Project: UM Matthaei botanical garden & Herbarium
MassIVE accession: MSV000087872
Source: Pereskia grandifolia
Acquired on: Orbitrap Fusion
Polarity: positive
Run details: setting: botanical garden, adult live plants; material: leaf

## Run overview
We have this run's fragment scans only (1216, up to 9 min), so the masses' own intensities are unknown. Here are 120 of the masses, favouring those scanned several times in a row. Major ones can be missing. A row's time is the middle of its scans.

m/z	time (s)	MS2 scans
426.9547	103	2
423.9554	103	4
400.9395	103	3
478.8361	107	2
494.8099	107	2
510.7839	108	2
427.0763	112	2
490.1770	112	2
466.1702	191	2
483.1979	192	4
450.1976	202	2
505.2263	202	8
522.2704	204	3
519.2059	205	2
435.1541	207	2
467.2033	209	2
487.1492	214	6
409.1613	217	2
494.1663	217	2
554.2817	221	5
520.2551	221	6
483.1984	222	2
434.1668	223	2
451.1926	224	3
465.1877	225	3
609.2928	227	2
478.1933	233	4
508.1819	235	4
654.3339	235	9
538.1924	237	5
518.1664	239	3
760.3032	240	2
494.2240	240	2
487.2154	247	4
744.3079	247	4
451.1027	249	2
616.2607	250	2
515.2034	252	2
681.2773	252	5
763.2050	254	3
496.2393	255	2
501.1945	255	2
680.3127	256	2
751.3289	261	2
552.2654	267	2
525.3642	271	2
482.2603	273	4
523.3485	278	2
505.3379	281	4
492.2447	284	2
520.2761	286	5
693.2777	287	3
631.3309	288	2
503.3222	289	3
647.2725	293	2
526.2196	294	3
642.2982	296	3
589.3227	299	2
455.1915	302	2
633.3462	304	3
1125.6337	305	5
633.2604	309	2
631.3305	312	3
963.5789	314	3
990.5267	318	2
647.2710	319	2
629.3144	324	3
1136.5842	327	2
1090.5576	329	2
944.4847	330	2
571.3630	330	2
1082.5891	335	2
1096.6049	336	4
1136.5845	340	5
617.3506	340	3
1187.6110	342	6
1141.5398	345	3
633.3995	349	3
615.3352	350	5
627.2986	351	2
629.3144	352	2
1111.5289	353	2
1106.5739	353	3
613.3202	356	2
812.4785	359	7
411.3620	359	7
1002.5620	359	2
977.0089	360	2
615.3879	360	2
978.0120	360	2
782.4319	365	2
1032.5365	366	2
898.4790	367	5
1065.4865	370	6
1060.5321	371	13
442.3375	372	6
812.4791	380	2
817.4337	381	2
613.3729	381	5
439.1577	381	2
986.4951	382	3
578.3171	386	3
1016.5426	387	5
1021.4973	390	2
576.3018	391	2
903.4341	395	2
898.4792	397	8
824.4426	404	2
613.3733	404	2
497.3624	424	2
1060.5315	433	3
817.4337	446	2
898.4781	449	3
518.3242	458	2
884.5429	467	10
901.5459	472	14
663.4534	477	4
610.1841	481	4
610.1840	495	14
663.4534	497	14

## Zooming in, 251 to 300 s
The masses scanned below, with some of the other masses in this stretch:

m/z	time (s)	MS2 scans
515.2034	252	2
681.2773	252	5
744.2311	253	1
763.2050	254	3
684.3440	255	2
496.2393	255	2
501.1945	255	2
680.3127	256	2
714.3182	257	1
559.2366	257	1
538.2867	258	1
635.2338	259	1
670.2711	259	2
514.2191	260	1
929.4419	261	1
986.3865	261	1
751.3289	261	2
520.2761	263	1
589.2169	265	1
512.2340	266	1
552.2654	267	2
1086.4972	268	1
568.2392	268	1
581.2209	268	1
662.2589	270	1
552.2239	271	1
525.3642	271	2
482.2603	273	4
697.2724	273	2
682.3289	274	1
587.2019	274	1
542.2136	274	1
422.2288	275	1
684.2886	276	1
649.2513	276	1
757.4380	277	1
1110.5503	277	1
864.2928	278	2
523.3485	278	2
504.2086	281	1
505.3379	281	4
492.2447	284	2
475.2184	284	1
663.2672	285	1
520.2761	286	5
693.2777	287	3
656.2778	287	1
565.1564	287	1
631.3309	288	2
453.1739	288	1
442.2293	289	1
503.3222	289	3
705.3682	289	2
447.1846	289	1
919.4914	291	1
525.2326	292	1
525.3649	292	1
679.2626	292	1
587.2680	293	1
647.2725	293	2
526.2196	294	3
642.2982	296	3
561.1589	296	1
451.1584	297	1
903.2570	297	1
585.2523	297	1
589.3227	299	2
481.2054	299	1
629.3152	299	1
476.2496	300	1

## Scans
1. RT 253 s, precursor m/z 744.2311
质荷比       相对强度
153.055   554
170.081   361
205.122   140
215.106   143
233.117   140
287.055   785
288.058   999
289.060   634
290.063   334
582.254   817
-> Low-mass fragments fit 170.081 C8H12NO3+, 153.055 C8H9O3+.

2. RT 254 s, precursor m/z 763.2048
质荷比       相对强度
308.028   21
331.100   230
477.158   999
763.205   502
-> [M+Na]+ of C33H40O19: Clitorin, CC1OC(OCC2OC(Oc3c(-c4ccc(O)cc4)oc4cc(O)cc(O)c4c3=O)C(OC3OC(C)C(O)C(O)C3O)C(O)C2O)C(O)C(O)C1O, or an isomer much like it. Estimated probability 0.97. Class: Flavonoids.
Ranked candidates for C33H40O19 [M+Na]+:
0.22 Clitorin, CC1OC(OCC2OC(Oc3c(-c4ccc(O)cc4)oc4cc(O)cc(O)c4c3=O)C(OC3OC(C)C(O)C(O)C3O)C(O)C2O)C(O)C(O)C1O
0.09 CC1OC(OCC2OC(Oc3c(-c4ccc(O)cc4)oc4cc(O)cc(O)c4c3=O)C(O)C(OC3OC(C)C(O)C(O)C3O)C2O)C(O)C(O)C1O
0.69 not listed
Assigned peaks:
763.205 precursor
477.158 C18H30NaO13+
331.100 C12H20NaO9+

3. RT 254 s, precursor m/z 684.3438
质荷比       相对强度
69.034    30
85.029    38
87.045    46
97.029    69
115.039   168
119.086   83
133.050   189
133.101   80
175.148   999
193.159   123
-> Likely formula C30H50O16 ([M+NH4]+, ion C30H54NO16+). Estimated probability 0.99. Class: Fatty Acyls.
Assigned peaks:
193.159 C13H21O+
175.148 C13H19+
133.101 C10H13+
133.050 C5H9O4+
119.086 C9H11+
115.039 C5H7O3+
97.029 C5H5O2+
87.045 C4H7O2+

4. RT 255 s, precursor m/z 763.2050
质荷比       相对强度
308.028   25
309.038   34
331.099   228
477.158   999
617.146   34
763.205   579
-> [M+Na]+ of C33H40O19: Clitorin, CC1OC(OCC2OC(Oc3c(-c4ccc(O)cc4)oc4cc(O)cc(O)c4c3=O)C(OC3OC(C)C(O)C(O)C3O)C(O)C2O)C(O)C(O)C1O, or an isomer much like it. Estimated probability 0.97. Class: Flavonoids.
Ranked candidates for C33H40O19 [M+Na]+:
0.22 Clitorin, CC1OC(OCC2OC(Oc3c(-c4ccc(O)cc4)oc4cc(O)cc(O)c4c3=O)C(OC3OC(C)C(O)C(O)C3O)C(O)C2O)C(O)C(O)C1O
0.09 CC1OC(OCC2OC(Oc3c(-c4ccc(O)cc4)oc4cc(O)cc(O)c4c3=O)C(O)C(OC3OC(C)C(O)C(O)C3O)C2O)C(O)C(O)C1O
0.69 not listed
Assigned peaks:
763.205 precursor
477.158 C18H30NaO13+
331.099 C12H20NaO9+

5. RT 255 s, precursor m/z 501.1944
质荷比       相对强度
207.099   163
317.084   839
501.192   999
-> Likely formula C21H34O12 ([M+Na]+, ion C21H34NaO12+). Estimated probability 0.99.
Ranked candidates for C21H34O12 [M+Na]+:
0.16 CC(C)(O)C1CC=C(C(=O)OC2OC(COC3OCC(O)C(O)C3O)C(O)C(O)C2O)CC1
0.84 not listed
Assigned peaks:
501.192 precursor
317.084 C11H18NaO9+
207.099 C10H16NaO3+

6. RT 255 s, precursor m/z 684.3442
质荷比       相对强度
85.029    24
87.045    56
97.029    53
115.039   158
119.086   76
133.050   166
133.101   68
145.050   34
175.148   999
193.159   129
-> Likely formula C30H50O16 ([M+NH4]+, ion C30H54NO16+). Estimated probability 0.99. Class: Fatty Acyls.
Assigned peaks:
193.159 C13H21O+
175.148 C13H19+
133.101 C10H13+
133.050 C5H9O4+
119.086 C9H11+
115.039 C5H7O3+
97.029 C5H5O2+
87.045 C4H7O2+

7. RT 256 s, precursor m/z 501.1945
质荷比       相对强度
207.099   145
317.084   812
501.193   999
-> Likely formula C21H34O12 ([M+Na]+, ion C21H34NaO12+). Estimated probability 0.99.
Ranked candidates for C21H34O12 [M+Na]+:
0.16 CC(C)(O)C1CC=C(C(=O)OC2OC(COC3OCC(O)C(O)C3O)C(O)C(O)C2O)CC1
0.84 not listed
Assigned peaks:
501.193 precursor
317.084 C11H18NaO9+
207.099 C10H16NaO3+

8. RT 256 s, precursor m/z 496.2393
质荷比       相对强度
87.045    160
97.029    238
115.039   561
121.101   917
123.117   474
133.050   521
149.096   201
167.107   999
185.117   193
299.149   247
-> Appears at about the same time as scan 5, and the two masses fit one molecule, C21H34O12, as [M+Na]+ there and [M+NH4]+ here. That would make the ion C21H38NO12+.
Assigned peaks:
299.149 C15H23O6+
185.117 C10H17O3+
167.107 C10H15O2+
149.096 C10H13O+
133.050 C5H9O4+
123.117 C9H15+
121.101 C9H13+
115.039 C5H7O3+
97.029 C5H5O2+
87.045 C4H7O2+

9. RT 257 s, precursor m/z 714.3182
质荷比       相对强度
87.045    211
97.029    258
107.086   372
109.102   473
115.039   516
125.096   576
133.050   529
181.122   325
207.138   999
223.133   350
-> Low-mass fragments fit 133.050 C5H9O4+, 125.096 C8H13O+, 115.039 C5H7O3+, 109.102 C8H13+, 107.086 C8H11+, 97.029 C5H5O2+.

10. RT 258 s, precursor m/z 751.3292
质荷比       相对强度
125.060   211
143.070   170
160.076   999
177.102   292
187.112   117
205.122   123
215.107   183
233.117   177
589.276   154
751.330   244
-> Precursor loses C6H10O5 to 589.276. Low-mass fragments fit 143.070 C7H11O3+, 125.060 C7H9O2+.

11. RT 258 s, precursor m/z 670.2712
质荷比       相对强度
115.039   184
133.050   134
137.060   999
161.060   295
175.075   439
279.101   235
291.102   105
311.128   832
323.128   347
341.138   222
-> Tentatively COc1cc(C2Oc3c(OC)cc(C=CCOC4OC(CO)C(O)C(O)C4OC4OCC(O)(CO)C4O)cc3C2CO)ccc1O or a related isomer (C31H40O15, [M+NH4]+). Estimated probability 0.52. Class: 2-arylbenzofuran flavonoids.
Assigned peaks:
341.138 C20H21O5+
323.128 C20H19O4+
311.128 C19H19O4+
291.102 C19H15O3+
279.101 C18H15O3+
175.075 C11H11O2+
161.060 C10H9O2+
137.060 C8H9O2+
133.050 C5H9O4+
115.039 C5H7O3+

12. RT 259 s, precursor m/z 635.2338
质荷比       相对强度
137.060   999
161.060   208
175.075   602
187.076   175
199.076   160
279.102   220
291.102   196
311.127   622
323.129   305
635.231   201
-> Comes out with scan 11, and together they fit one molecule, C31H40O15, as [M+NH4]+ there and [M+H-H2O]+ here. That would make the ion C31H39O14+.
Assigned peaks:
635.231 precursor
311.127 C19H19O4+
291.102 C19H15O3+
279.102 C18H15O3+
199.076 C13H11O2+
187.076 C12H11O2+
175.075 C11H11O2+
161.060 C10H9O2+
137.060 C8H9O2+

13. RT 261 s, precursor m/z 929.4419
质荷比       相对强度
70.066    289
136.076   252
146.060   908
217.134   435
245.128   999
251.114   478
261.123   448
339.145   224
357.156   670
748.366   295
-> Low-mass fragments fit 136.076 C8H10NO+.

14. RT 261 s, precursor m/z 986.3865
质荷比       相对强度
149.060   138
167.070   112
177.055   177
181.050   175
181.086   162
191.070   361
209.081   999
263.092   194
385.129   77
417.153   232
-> Likely formula C45H60O23 ([M+NH4]+, ion C45H64NO23+). Estimated probability 0.93. Class: Lignan glycosides.
Assigned peaks:
385.129 C21H21O7+
263.092 C14H15O5+
209.081 C11H13O4+
191.070 C11H11O3+
181.086 C10H13O3+
181.050 C9H9O4+
177.055 C10H9O3+
167.070 C9H11O3+
149.060 C9H9O2+

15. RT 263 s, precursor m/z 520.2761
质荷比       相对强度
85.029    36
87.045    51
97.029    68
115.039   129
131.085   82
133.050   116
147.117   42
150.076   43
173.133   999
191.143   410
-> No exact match. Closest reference: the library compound, CC(O)C=CC1C(C)CC(OC2OC(COC3OCC(O)(CO)C3O)C(O)C(O)C2O)CC1(C)C ([M+NH4]+ 524.3065), shifted by -4.0313 (-H4). Ion C24H42NO11+, neutral C24H38O11. Treat the relationship as a lead only.
Assigned peaks:
191.143 C13H19O+
173.133 C13H17+
150.076 C5H12NO4+
133.050 C5H9O4+
131.085 C10H11+
115.039 C5H7O3+
97.029 C5H5O2+
87.045 C4H7O2+
85.029 C4H5O2+

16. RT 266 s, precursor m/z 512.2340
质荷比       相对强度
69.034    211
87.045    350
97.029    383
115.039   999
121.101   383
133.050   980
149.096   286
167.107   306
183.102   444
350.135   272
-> Likely formula C21H34O13 ([M+NH4]+, ion C21H38NO13+). Estimated probability 0.95.
Assigned peaks:
183.102 C10H15O3+
167.107 C10H15O2+
149.096 C10H13O+
133.050 C5H9O4+
121.101 C9H13+
115.039 C5H7O3+
97.029 C5H5O2+
87.045 C4H7O2+
69.034 C4H5O+

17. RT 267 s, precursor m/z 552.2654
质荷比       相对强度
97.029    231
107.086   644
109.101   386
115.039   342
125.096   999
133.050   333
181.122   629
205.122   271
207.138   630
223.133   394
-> Likely formula C24H38O13 ([M+NH4]+, ion C24H42NO13+). Estimated probability 1.00.
Assigned peaks:
223.133 C13H19O3+
207.138 C13H19O2+
205.122 C13H17O2+
181.122 C11H17O2+
133.050 C5H9O4+
125.096 C8H13O+
115.039 C5H7O3+
109.101 C8H13+
107.086 C8H11+
97.029 C5H5O2+

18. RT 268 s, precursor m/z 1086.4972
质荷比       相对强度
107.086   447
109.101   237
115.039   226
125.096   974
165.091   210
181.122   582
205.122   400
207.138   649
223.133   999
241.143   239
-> Elutes with scan 17, and together they fit one molecule, C24H38O13, as [M+NH4]+ there and [2M+NH4]+ here. Without that clue: Low-mass fragments fit 165.091 C10H13O2+, 125.096 C8H13O+, 115.039 C5H7O3+, 109.101 C8H13+, 107.086 C8H11+.

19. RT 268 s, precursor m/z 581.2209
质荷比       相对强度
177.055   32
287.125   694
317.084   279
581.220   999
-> The ion is C26H38NaO13+. Estimated probability 0.90.
Assigned peaks:
581.220 precursor
317.084 C11H18NaO9+
287.125 C15H20NaO4+
177.055 C10H9O3+

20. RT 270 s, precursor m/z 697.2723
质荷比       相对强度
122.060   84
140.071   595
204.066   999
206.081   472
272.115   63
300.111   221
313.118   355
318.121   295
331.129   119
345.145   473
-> Low-mass fragments fit 140.071 C7H10NO2+, 122.060 C7H8NO+.

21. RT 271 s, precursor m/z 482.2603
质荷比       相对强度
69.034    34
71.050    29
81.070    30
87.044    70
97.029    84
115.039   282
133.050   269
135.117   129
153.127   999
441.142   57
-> Likely formula C21H36O11 ([M+NH4]+, ion C21H40NO11+). Estimated probability 0.97.
Ranked candidates for C21H36O11 [M+NH4]+:
0.13 C=CC1(C)CCC(C(C)(C)OC2OC(COC3OCC(O)(CO)C3O)C(O)C(O)C2O)O1
0.04 CC1(C)C2CCC(O)(COC3OC(COC4OCC(O)(CO)C4O)C(O)C(O)C3O)C1C2
0.04 CC1(C)OC2(C)CCC1CC2OC1OC(COC2OCC(O)(CO)C2O)C(O)C(O)C1O
0.04 Linalool oxide D 3-[apiosyl-(1->6)-glucoside], C=CC1(C)CCC(OC2OC(COC3OCC(O)(CO)C3O)C(O)C(O)C2O)C(C)(C)O1
0.75 not listed
Assigned peaks:
153.127 C10H17O+
135.117 C10H15+
133.050 C5H9O4+
115.039 C5H7O3+
97.029 C5H5O2+
87.044 C4H7O2+

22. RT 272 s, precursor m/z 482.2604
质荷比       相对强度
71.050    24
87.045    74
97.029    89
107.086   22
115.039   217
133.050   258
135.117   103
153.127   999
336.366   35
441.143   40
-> Likely formula C21H36O11 ([M+NH4]+, ion C21H40NO11+). Estimated probability 0.96.
Ranked candidates for C21H36O11 [M+NH4]+:
0.13 C=CC1(C)CCC(C(C)(C)OC2OC(COC3OCC(O)(CO)C3O)C(O)C(O)C2O)O1
0.04 CC1(C)C2CCC(O)(COC3OC(COC4OCC(O)(CO)C4O)C(O)C(O)C3O)C1C2
0.04 CC1(C)OC2(C)CCC1CC2OC1OC(COC2OCC(O)(CO)C2O)C(O)C(O)C1O
0.04 Linalool oxide D 3-[apiosyl-(1->6)-glucoside], C=CC1(C)CCC(OC2OC(COC3OCC(O)(CO)C3O)C(O)C(O)C2O)C(C)(C)O1
0.75 not listed
Assigned peaks:
153.127 C10H17O+
135.117 C10H15+
133.050 C5H9O4+
115.039 C5H7O3+
97.029 C5H5O2+
87.045 C4H7O2+

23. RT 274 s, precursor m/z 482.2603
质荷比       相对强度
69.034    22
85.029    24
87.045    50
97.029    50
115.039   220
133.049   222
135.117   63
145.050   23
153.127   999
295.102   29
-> Likely formula C21H36O11 ([M+NH4]+, ion C21H40NO11+). Estimated probability 0.96.
Ranked candidates for C21H36O11 [M+NH4]+:
0.13 C=CC1(C)CCC(C(C)(C)OC2OC(COC3OCC(O)(CO)C3O)C(O)C(O)C2O)O1
0.04 CC1(C)C2CCC(O)(COC3OC(COC4OCC(O)(CO)C4O)C(O)C(O)C3O)C1C2
0.04 CC1(C)OC2(C)CCC1CC2OC1OC(COC2OCC(O)(CO)C2O)C(O)C(O)C1O
0.04 Linalool oxide D 3-[apiosyl-(1->6)-glucoside], C=CC1(C)CCC(OC2OC(COC3OCC(O)(CO)C3O)C(O)C(O)C2O)C(C)(C)O1
0.75 not listed
Assigned peaks:
153.127 C10H17O+
135.117 C10H15+
133.049 C5H9O4+
115.039 C5H7O3+
97.029 C5H5O2+
87.045 C4H7O2+

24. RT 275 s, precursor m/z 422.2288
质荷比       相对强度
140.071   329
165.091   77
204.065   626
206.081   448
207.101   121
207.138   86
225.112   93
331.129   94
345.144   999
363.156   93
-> Low-mass fragments fit 165.091 C10H13O2+, 140.071 C7H10NO2+. Candidate ion formulas, none certain: C21H32N3O6+, score 0.28.

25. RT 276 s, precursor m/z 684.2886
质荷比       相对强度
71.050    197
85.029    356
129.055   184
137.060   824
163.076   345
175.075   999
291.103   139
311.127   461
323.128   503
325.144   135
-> Likely formula C32H42O15 ([M+NH4]+, ion C32H46NO15+). Estimated probability 0.98. Class: 2-arylbenzofuran flavonoids.
Ranked candidates for C32H42O15 [M+NH4]+:
0.06 COc1cc(C2Oc3c(OC)cc(C=CCOC4OC(COC5OC(C)C(O)C(O)C5O)C(O)C(O)C4O)cc3C2CO)ccc1O (in silico)
0.04 COc1cc(C2Oc3c(OC)cc(C=CCOC4OC(CO)C(O)C(O)C4O)cc3C2COC2OC(C)C(O)C(O)C2O)ccc1O (in silico)
0.90 not listed
Assigned peaks:
325.144 C20H21O4+
323.128 C20H19O4+
311.127 C19H19O4+
291.103 C19H15O3+
175.075 C11H11O2+
163.076 C10H11O2+
137.060 C8H9O2+
129.055 C6H9O3+
85.029 C4H5O2+
71.050 C4H7O+

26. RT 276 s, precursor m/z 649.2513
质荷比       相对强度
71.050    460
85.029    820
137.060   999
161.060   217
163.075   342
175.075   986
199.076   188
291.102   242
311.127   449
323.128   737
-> Comes out with scan 25, and the two masses fit one molecule, C32H42O15, as [M+NH4]+ there and [M+H-H2O]+ here. That would make the ion C32H41O14+.
Assigned peaks:
323.128 C20H19O4+
311.127 C19H19O4+
291.102 C19H15O3+
199.076 C13H11O2+
175.075 C11H11O2+
163.075 C10H11O2+
161.060 C10H9O2+
137.060 C8H9O2+
85.029 C4H5O2+
71.050 C4H7O+

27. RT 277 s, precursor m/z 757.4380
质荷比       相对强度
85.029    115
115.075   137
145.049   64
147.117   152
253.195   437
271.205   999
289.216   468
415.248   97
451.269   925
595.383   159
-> Likely formula C39H64O14 ([M+H]+, ion C39H65O14+). Estimated probability 0.96. Class: Steroids and steroid derivatives.
Assigned peaks:
595.383 C33H55O9+
451.269 C25H39O7+
415.248 C25H35O5+
289.216 C19H29O2+
271.205 C19H27O+
253.195 C19H25+
147.117 C11H15+
145.049 C6H9O4+
115.075 C6H11O2+
85.029 C4H5O2+

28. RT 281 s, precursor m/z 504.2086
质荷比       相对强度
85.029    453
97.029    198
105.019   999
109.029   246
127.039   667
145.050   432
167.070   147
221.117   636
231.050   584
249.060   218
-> Low-mass fragments fit 167.070 C9H11O3+, 145.050 C6H9O4+, 127.039 C6H7O3+, 109.029 C6H5O2+, 105.019 C3H5O4+.

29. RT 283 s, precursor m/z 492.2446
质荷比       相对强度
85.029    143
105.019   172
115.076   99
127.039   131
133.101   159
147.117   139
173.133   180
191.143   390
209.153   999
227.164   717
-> Likely formula C22H34O11 ([M+NH4]+, ion C22H38NO11+). Estimated probability 0.98.
Assigned peaks:
227.164 C13H23O3+
209.153 C13H21O2+
191.143 C13H19O+
173.133 C13H17+
147.117 C11H15+
133.101 C10H13+
127.039 C6H7O3+
115.076 C6H11O2+
105.019 C3H5O4+
85.029 C4H5O2+

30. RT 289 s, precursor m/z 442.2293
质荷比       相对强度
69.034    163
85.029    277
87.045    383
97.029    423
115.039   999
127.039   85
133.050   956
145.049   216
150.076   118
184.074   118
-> Low-mass fragments fit 150.076 C5H12NO4+, 145.049 C6H9O4+, 133.050 C5H9O4+, 127.039 C6H7O3+, 115.039 C5H7O3+, 97.029 C5H5O2+.

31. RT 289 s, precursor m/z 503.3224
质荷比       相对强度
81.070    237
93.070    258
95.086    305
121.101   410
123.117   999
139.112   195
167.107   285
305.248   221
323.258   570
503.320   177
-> The ion is C26H47O9+. Estimated probability 0.93.
Assigned peaks:
503.320 precursor
323.258 C20H35O3+
305.248 C20H33O2+
167.107 C10H15O2+
139.112 C9H15O+
123.117 C9H15+
121.101 C9H13+
95.086 C7H11+
93.070 C7H9+
81.070 C6H9+

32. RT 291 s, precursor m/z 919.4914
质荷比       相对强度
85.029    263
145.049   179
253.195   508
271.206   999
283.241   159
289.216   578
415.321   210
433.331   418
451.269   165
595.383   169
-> The ion is C45H75O19+. Estimated probability 0.99. Class: Steroids and steroid derivatives.
Ranked candidates for C45H74O19 [M+H]+:
0.04 CC(CCC1(O)OC2CC3C4CC=C5CC(OC6OC(CO)C(OC7OC(CO)C(O)C(O)C7O)C(O)C6O)CCC5(C)C4CCC3(C)C2C1C)COC1OC(CO)C(O)C(O)C1O
0.04 Melongoside O, CC(CCC1(O)OC2CC3C4CC=C5CC(OC6OC(CO)C(O)C(OC7OC(CO)C(O)C(O)C7O)C6O)CCC5(C)C4CCC3(C)C2C1C)COC1OC(CO)C(O)C(O)C1O
0.03 CC(CCC1(O)OC2CC3C4CC=C5CC(OC6OC(CO)C(O)C(O)C6OC6OC(CO)C(O)C(O)C6O)CCC5(C)C4CCC3(C)C2C1C)COC1OC(CO)C(O)C(O)C1O
0.89 not listed
Assigned peaks:
595.383 C33H55O9+
451.269 C25H39O7+
433.331 C27H45O4+
415.321 C27H43O3+
289.216 C19H29O2+
271.206 C19H27O+
253.195 C19H25+
145.049 C6H9O4+
85.029 C4H5O2+

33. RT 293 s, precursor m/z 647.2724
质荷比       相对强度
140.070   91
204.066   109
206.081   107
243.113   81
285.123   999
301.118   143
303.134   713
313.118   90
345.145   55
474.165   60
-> Likely formula C34H38N4O9 ([M+H]+, ion C34H39N4O9+). A better scan would help confirm this. Estimated probability 0.74.
Ranked candidates for C34H38N4O9 [M+H]+:
0.11 COC(=O)C1C(=O)c2c([nH]c(Cc3[nH]c(C=O)c(C)c3CCO)c2C)C1c1[nH]c(C=C2NC(=O)C(CO)=C2C)c(C)c1CCC(=O)O (in silico)
0.89 not listed
Assigned peaks:
474.165 C26H24N3O6+
345.145 C18H21N2O5+
313.118 C17H17N2O4+
303.134 C16H19N2O4+
301.118 C16H17N2O4+
285.123 C16H17N2O3+
243.113 C14H15N2O2+
206.081 C11H12NO3+
204.066 C11H10NO3+
140.070 C7H10NO2+

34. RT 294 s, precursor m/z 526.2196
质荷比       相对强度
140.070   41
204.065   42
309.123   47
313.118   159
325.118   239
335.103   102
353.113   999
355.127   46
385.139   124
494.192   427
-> Best ion formula, uncertain: C27H32N3O8+. Estimated probability 0.51.
Assigned peaks:
494.192 C26H28N3O7+
385.139 C20H21N2O6+
353.113 C19H17N2O5+
335.103 C19H15N2O4+
325.118 C18H17N2O4+
313.118 C17H17N2O4+
309.123 C18H17N2O3+
204.065 C11H10NO3+
140.070 C7H10NO2+

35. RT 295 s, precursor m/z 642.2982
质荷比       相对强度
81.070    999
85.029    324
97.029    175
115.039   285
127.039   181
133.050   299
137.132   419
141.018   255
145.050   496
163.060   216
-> Best ion formula, uncertain: C27H48NO16+. A better scan would help confirm this. Estimated probability 0.68.
Assigned peaks:
163.060 C6H11O5+
145.050 C6H9O4+
141.018 C6H5O4+
137.132 C10H17+
133.050 C5H9O4+
127.039 C6H7O3+
115.039 C5H7O3+
97.029 C5H5O2+
85.029 C4H5O2+
81.070 C6H9+

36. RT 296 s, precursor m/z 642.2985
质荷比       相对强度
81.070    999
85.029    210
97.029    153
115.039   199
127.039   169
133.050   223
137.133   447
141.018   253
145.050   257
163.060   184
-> Best ion formula, uncertain: C27H48NO16+. A better scan would help confirm this. Estimated probability 0.67.
Assigned peaks:
163.060 C6H11O5+
145.050 C6H9O4+
141.018 C6H5O4+
137.133 C10H17+
133.050 C5H9O4+
127.039 C6H7O3+
115.039 C5H7O3+
97.029 C5H5O2+
85.029 C4H5O2+
81.070 C6H9+

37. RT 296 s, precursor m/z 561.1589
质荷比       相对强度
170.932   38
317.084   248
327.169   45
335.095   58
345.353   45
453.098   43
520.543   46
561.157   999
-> Best ion formula, uncertain: C25H30NaO13+. A better scan would help confirm this. Estimated probability 0.82.
Assigned peaks:
561.157 precursor
335.095 C11H20NaO10+
317.084 C11H18NaO9+

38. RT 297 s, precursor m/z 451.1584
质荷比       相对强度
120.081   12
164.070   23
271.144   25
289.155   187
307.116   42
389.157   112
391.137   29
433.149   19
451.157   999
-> The ion is C20H28NaO10+. A better scan would help confirm this.

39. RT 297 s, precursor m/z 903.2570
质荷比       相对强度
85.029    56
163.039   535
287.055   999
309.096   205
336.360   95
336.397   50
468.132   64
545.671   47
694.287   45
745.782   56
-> Tentatively CC1OC(OCC2OC(Oc3c(-c4ccc(O)cc4)oc4cc(OC5OC(C)C(O)C(O)C5O)cc(O)c4c3=O)C(O)C(O)C2OC(=O)C=Cc2ccc(O)c(O)c2)C(O)C(O)C1O or a related isomer (C42H46O22, [M+H]+). Estimated probability 0.50. Class: Flavonoids.
Assigned peaks:
287.055 C15H11O6+
163.039 C9H7O3+
85.029 C4H5O2+

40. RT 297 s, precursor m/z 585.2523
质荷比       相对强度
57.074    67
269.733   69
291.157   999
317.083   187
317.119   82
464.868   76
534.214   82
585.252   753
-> Best ion formula, uncertain: C26H42NaO13+. A better scan would help confirm this. Estimated probability 0.72.
Assigned peaks:
585.252 precursor
291.157 C15H24NaO4+

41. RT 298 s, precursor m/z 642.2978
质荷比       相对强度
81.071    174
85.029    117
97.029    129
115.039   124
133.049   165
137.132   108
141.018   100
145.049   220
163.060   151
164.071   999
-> Best ion formula, uncertain: C27H48NO16+. Estimated probability 0.70.
Assigned peaks:
164.071 C9H10NO2+
163.060 C6H11O5+
145.049 C6H9O4+
141.018 C6H5O4+
137.132 C10H17+
133.049 C5H9O4+
115.039 C5H7O3+
97.029 C5H5O2+
85.029 C4H5O2+
81.071 C6H9+

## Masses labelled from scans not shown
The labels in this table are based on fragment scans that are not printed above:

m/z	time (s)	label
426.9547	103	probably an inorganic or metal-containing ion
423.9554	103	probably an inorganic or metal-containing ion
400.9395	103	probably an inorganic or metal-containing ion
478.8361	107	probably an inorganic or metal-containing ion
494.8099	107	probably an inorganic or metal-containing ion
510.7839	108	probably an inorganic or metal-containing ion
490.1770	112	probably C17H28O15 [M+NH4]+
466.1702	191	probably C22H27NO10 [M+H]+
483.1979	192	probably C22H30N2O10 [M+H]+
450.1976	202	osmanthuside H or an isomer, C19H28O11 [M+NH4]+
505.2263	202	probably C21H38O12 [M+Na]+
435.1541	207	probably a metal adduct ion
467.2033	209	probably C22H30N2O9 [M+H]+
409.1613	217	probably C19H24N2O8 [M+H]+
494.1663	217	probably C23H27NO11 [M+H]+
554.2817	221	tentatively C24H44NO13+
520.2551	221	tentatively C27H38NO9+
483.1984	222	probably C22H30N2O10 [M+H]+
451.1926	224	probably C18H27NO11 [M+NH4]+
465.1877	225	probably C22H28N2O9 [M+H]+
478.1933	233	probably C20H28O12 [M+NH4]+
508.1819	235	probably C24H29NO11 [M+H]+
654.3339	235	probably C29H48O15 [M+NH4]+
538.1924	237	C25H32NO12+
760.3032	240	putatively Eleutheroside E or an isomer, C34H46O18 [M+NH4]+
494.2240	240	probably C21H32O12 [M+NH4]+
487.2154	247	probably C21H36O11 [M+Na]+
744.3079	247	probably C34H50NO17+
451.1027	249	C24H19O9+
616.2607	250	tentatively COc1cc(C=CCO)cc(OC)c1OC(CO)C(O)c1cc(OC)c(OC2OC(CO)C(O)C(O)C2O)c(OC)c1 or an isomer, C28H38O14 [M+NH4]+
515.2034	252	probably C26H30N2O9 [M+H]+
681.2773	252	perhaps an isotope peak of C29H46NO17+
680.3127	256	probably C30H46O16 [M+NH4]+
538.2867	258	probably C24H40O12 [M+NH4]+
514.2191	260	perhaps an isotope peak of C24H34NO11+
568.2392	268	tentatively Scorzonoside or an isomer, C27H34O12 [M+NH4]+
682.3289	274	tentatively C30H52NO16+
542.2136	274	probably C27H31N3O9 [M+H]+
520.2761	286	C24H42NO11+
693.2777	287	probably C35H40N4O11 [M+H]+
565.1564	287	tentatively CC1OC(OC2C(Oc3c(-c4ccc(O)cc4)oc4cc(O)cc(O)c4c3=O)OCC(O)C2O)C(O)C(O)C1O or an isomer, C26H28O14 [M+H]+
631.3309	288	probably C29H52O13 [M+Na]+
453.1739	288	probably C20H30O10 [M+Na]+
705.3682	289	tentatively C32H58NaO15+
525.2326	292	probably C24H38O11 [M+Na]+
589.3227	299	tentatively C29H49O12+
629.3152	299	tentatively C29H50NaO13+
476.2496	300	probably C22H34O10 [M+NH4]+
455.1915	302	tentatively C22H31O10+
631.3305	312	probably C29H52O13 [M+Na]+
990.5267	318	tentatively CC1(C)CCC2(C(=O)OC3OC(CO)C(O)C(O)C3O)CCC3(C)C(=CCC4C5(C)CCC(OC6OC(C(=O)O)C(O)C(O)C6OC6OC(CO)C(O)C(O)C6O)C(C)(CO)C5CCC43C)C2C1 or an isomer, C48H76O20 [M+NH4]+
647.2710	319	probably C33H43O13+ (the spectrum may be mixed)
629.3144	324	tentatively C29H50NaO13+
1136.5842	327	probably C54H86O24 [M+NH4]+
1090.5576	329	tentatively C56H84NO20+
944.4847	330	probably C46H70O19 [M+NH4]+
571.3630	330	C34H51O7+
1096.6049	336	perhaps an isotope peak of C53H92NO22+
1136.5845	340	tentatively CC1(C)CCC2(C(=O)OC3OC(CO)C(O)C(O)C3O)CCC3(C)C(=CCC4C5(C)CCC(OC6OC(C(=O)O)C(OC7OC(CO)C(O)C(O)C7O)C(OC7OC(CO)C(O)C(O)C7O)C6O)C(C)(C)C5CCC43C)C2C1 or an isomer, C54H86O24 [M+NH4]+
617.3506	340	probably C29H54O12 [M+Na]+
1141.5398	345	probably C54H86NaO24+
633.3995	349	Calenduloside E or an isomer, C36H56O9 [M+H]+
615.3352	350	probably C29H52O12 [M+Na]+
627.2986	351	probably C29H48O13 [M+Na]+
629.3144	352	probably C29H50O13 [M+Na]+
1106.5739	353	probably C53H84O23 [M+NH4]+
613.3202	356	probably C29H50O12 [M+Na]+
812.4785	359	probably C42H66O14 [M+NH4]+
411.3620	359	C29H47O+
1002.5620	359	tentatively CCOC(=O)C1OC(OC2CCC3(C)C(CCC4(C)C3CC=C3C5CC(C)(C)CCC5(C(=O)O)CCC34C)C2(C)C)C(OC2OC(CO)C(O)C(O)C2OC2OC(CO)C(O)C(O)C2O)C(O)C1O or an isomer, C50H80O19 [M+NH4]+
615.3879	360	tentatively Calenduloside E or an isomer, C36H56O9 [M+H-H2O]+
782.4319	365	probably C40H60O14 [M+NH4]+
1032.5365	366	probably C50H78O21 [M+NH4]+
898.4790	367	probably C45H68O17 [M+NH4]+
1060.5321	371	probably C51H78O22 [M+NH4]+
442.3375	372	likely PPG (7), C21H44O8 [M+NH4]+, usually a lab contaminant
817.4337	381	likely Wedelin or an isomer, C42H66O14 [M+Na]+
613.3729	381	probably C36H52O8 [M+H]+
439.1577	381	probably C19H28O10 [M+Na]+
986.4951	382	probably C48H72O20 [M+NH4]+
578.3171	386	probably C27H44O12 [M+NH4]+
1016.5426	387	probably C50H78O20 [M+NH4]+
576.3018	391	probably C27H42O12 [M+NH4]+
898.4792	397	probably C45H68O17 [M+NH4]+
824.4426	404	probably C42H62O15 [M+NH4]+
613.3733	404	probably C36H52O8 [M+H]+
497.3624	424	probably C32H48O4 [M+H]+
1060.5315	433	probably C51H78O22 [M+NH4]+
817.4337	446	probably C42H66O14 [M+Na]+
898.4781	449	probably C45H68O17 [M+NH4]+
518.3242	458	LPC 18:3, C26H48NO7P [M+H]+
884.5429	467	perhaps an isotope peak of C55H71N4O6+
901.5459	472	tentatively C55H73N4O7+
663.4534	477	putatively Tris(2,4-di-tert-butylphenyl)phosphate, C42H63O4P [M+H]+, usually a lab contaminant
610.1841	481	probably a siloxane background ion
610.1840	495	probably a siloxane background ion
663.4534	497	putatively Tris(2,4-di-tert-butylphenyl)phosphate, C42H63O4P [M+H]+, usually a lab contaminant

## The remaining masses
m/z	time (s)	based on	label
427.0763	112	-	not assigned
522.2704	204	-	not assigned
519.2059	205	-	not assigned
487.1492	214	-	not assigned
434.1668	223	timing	probably [M+H]+ of the molecule that gives 451.1926 (C18H27NO11)
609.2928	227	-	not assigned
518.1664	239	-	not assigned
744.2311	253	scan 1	not assigned
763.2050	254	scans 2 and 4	Clitorin or an isomer, C33H40O19 [M+Na]+
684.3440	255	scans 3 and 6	probably C30H50O16 [M+NH4]+
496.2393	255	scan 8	probably C21H34O12 [M+NH4]+
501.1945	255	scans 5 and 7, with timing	probably [M+Na]+ of the molecule that gives 496.2393 (C21H34O12)
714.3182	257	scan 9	not assigned
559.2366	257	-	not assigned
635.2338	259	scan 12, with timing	probably [M+H-H2O]+ of the molecule that gives 670.2711 (C31H40O15)
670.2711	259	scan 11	tentatively COc1cc(C2Oc3c(OC)cc(C=CCOC4OC(CO)C(O)C(O)C4OC4OCC(O)(CO)C4O)cc3C2CO)ccc1O or an isomer, C31H40O15 [M+NH4]+
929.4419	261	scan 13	not assigned
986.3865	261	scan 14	probably C45H60O23 [M+NH4]+
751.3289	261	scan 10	not assigned
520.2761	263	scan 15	probably C24H38O11 [M+NH4]+
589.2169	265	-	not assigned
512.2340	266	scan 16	probably C21H34O13 [M+NH4]+
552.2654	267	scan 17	probably C24H38O13 [M+NH4]+
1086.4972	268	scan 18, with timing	probably [2M+NH4]+ of the molecule that gives 552.2654 (C24H38O13)
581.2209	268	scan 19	C26H38NaO13+
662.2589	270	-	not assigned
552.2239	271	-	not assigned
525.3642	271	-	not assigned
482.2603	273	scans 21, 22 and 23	probably C21H36O11 [M+NH4]+
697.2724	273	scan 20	not assigned
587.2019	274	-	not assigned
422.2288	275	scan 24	not assigned
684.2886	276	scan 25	probably C32H42O15 [M+NH4]+
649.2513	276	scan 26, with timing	probably [M+H-H2O]+ of the molecule that gives 684.2886 (C32H42O15)
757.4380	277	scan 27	probably C39H64O14 [M+H]+
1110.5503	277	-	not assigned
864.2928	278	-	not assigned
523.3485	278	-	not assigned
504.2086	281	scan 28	not assigned
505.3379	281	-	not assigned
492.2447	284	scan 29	probably C22H34O11 [M+NH4]+
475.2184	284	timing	probably [M+H]+ of the molecule that gives 492.2447 (C22H34O11)
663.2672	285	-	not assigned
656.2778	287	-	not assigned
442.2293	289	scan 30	not assigned
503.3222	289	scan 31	C26H47O9+
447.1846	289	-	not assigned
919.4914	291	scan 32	C45H75O19+
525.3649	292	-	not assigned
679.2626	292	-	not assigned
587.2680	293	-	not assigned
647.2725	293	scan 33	probably C34H38N4O9 [M+H]+
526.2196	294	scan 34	tentatively C27H32N3O8+
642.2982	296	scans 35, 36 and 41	tentatively C27H48NO16+
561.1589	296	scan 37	tentatively C25H30NaO13+
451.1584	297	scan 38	probably C20H28NaO10+
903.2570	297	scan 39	tentatively CC1OC(OCC2OC(Oc3c(-c4ccc(O)cc4)oc4cc(OC5OC(C)C(O)C(O)C5O)cc(O)c4c3=O)C(O)C(O)C2OC(=O)C=Cc2ccc(O)c(O)c2)C(O)C(O)C1O or an isomer, C42H46O22 [M+H]+
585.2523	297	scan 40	tentatively C26H42NaO13+
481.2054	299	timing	probably [M+Na]+ of the molecule that gives 476.2496 (C22H34O10)
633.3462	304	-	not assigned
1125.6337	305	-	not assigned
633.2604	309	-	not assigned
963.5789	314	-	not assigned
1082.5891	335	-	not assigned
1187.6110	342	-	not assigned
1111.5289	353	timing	probably [M+Na]+ of the molecule that gives 1106.5739 (C53H84O23)
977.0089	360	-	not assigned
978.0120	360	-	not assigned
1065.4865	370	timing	probably [M+Na]+ of the molecule that gives 1060.5321 (C51H78O22)
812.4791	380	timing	probably [M+NH4]+ of the molecule that gives 817.4337 (likely Wedelin or an isomer)
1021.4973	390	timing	probably [M+Na]+ of the molecule that gives 1016.5426 (C50H78O20)
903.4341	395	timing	probably [M+Na]+ of the molecule that gives 898.4792 (C45H68O17)

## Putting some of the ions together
- At 224 s, 2 masses probably come from one molecule, C18H27NO11: 451.1926 [M+NH4]+ and 434.1668 [M+H]+.
- At 255 s, 2 masses probably come from one molecule, C21H34O12: 496.2393 [M+NH4]+ and 501.1945 [M+Na]+.
- At 259 s, 2 masses probably come from one molecule, tentatively COc1cc(C2Oc3c(OC)cc(C=CCOC4OC(CO)C(O)C(O)C4OC4OCC(O)(CO)C4O)cc3C2CO)ccc1O or an isomer (C31H40O15): 670.2711 [M+NH4]+ and 635.2338 [M+H-H2O]+.
- At 267 s, 2 masses probably come from one molecule, C24H38O13: 552.2654 [M+NH4]+ and 1086.4972 [2M+NH4]+.
- At 276 s, 2 masses probably come from one molecule, C32H42O15: 684.2886 [M+NH4]+ and 649.2513 [M+H-H2O]+.
- At 284 s, 2 masses probably come from one molecule, C22H34O11: 492.2447 [M+NH4]+ and 475.2184 [M+H]+.
- At 300 s, 2 masses probably come from one molecule, C22H34O10: 476.2496 [M+NH4]+ and 481.2054 [M+Na]+.
- At 353 s, 2 masses probably come from one molecule, C53H84O23: 1106.5739 [M+NH4]+ and 1111.5289 [M+Na]+.
- At 371 s, 2 masses probably come from one molecule, C51H78O22: 1060.5321 [M+NH4]+ and 1065.4865 [M+Na]+.
- At 381 s, 2 masses probably come from one molecule, likely Wedelin or an isomer (C42H66O14): 817.4337 [M+Na]+ and 812.4791 [M+NH4]+.
- At 387 s, 2 masses probably come from one molecule, C50H78O20: 1016.5426 [M+NH4]+ and 1021.4973 [M+Na]+.
- At 397 s, 2 masses probably come from one molecule, C45H68O17: 898.4792 [M+NH4]+ and 903.4341 [M+Na]+.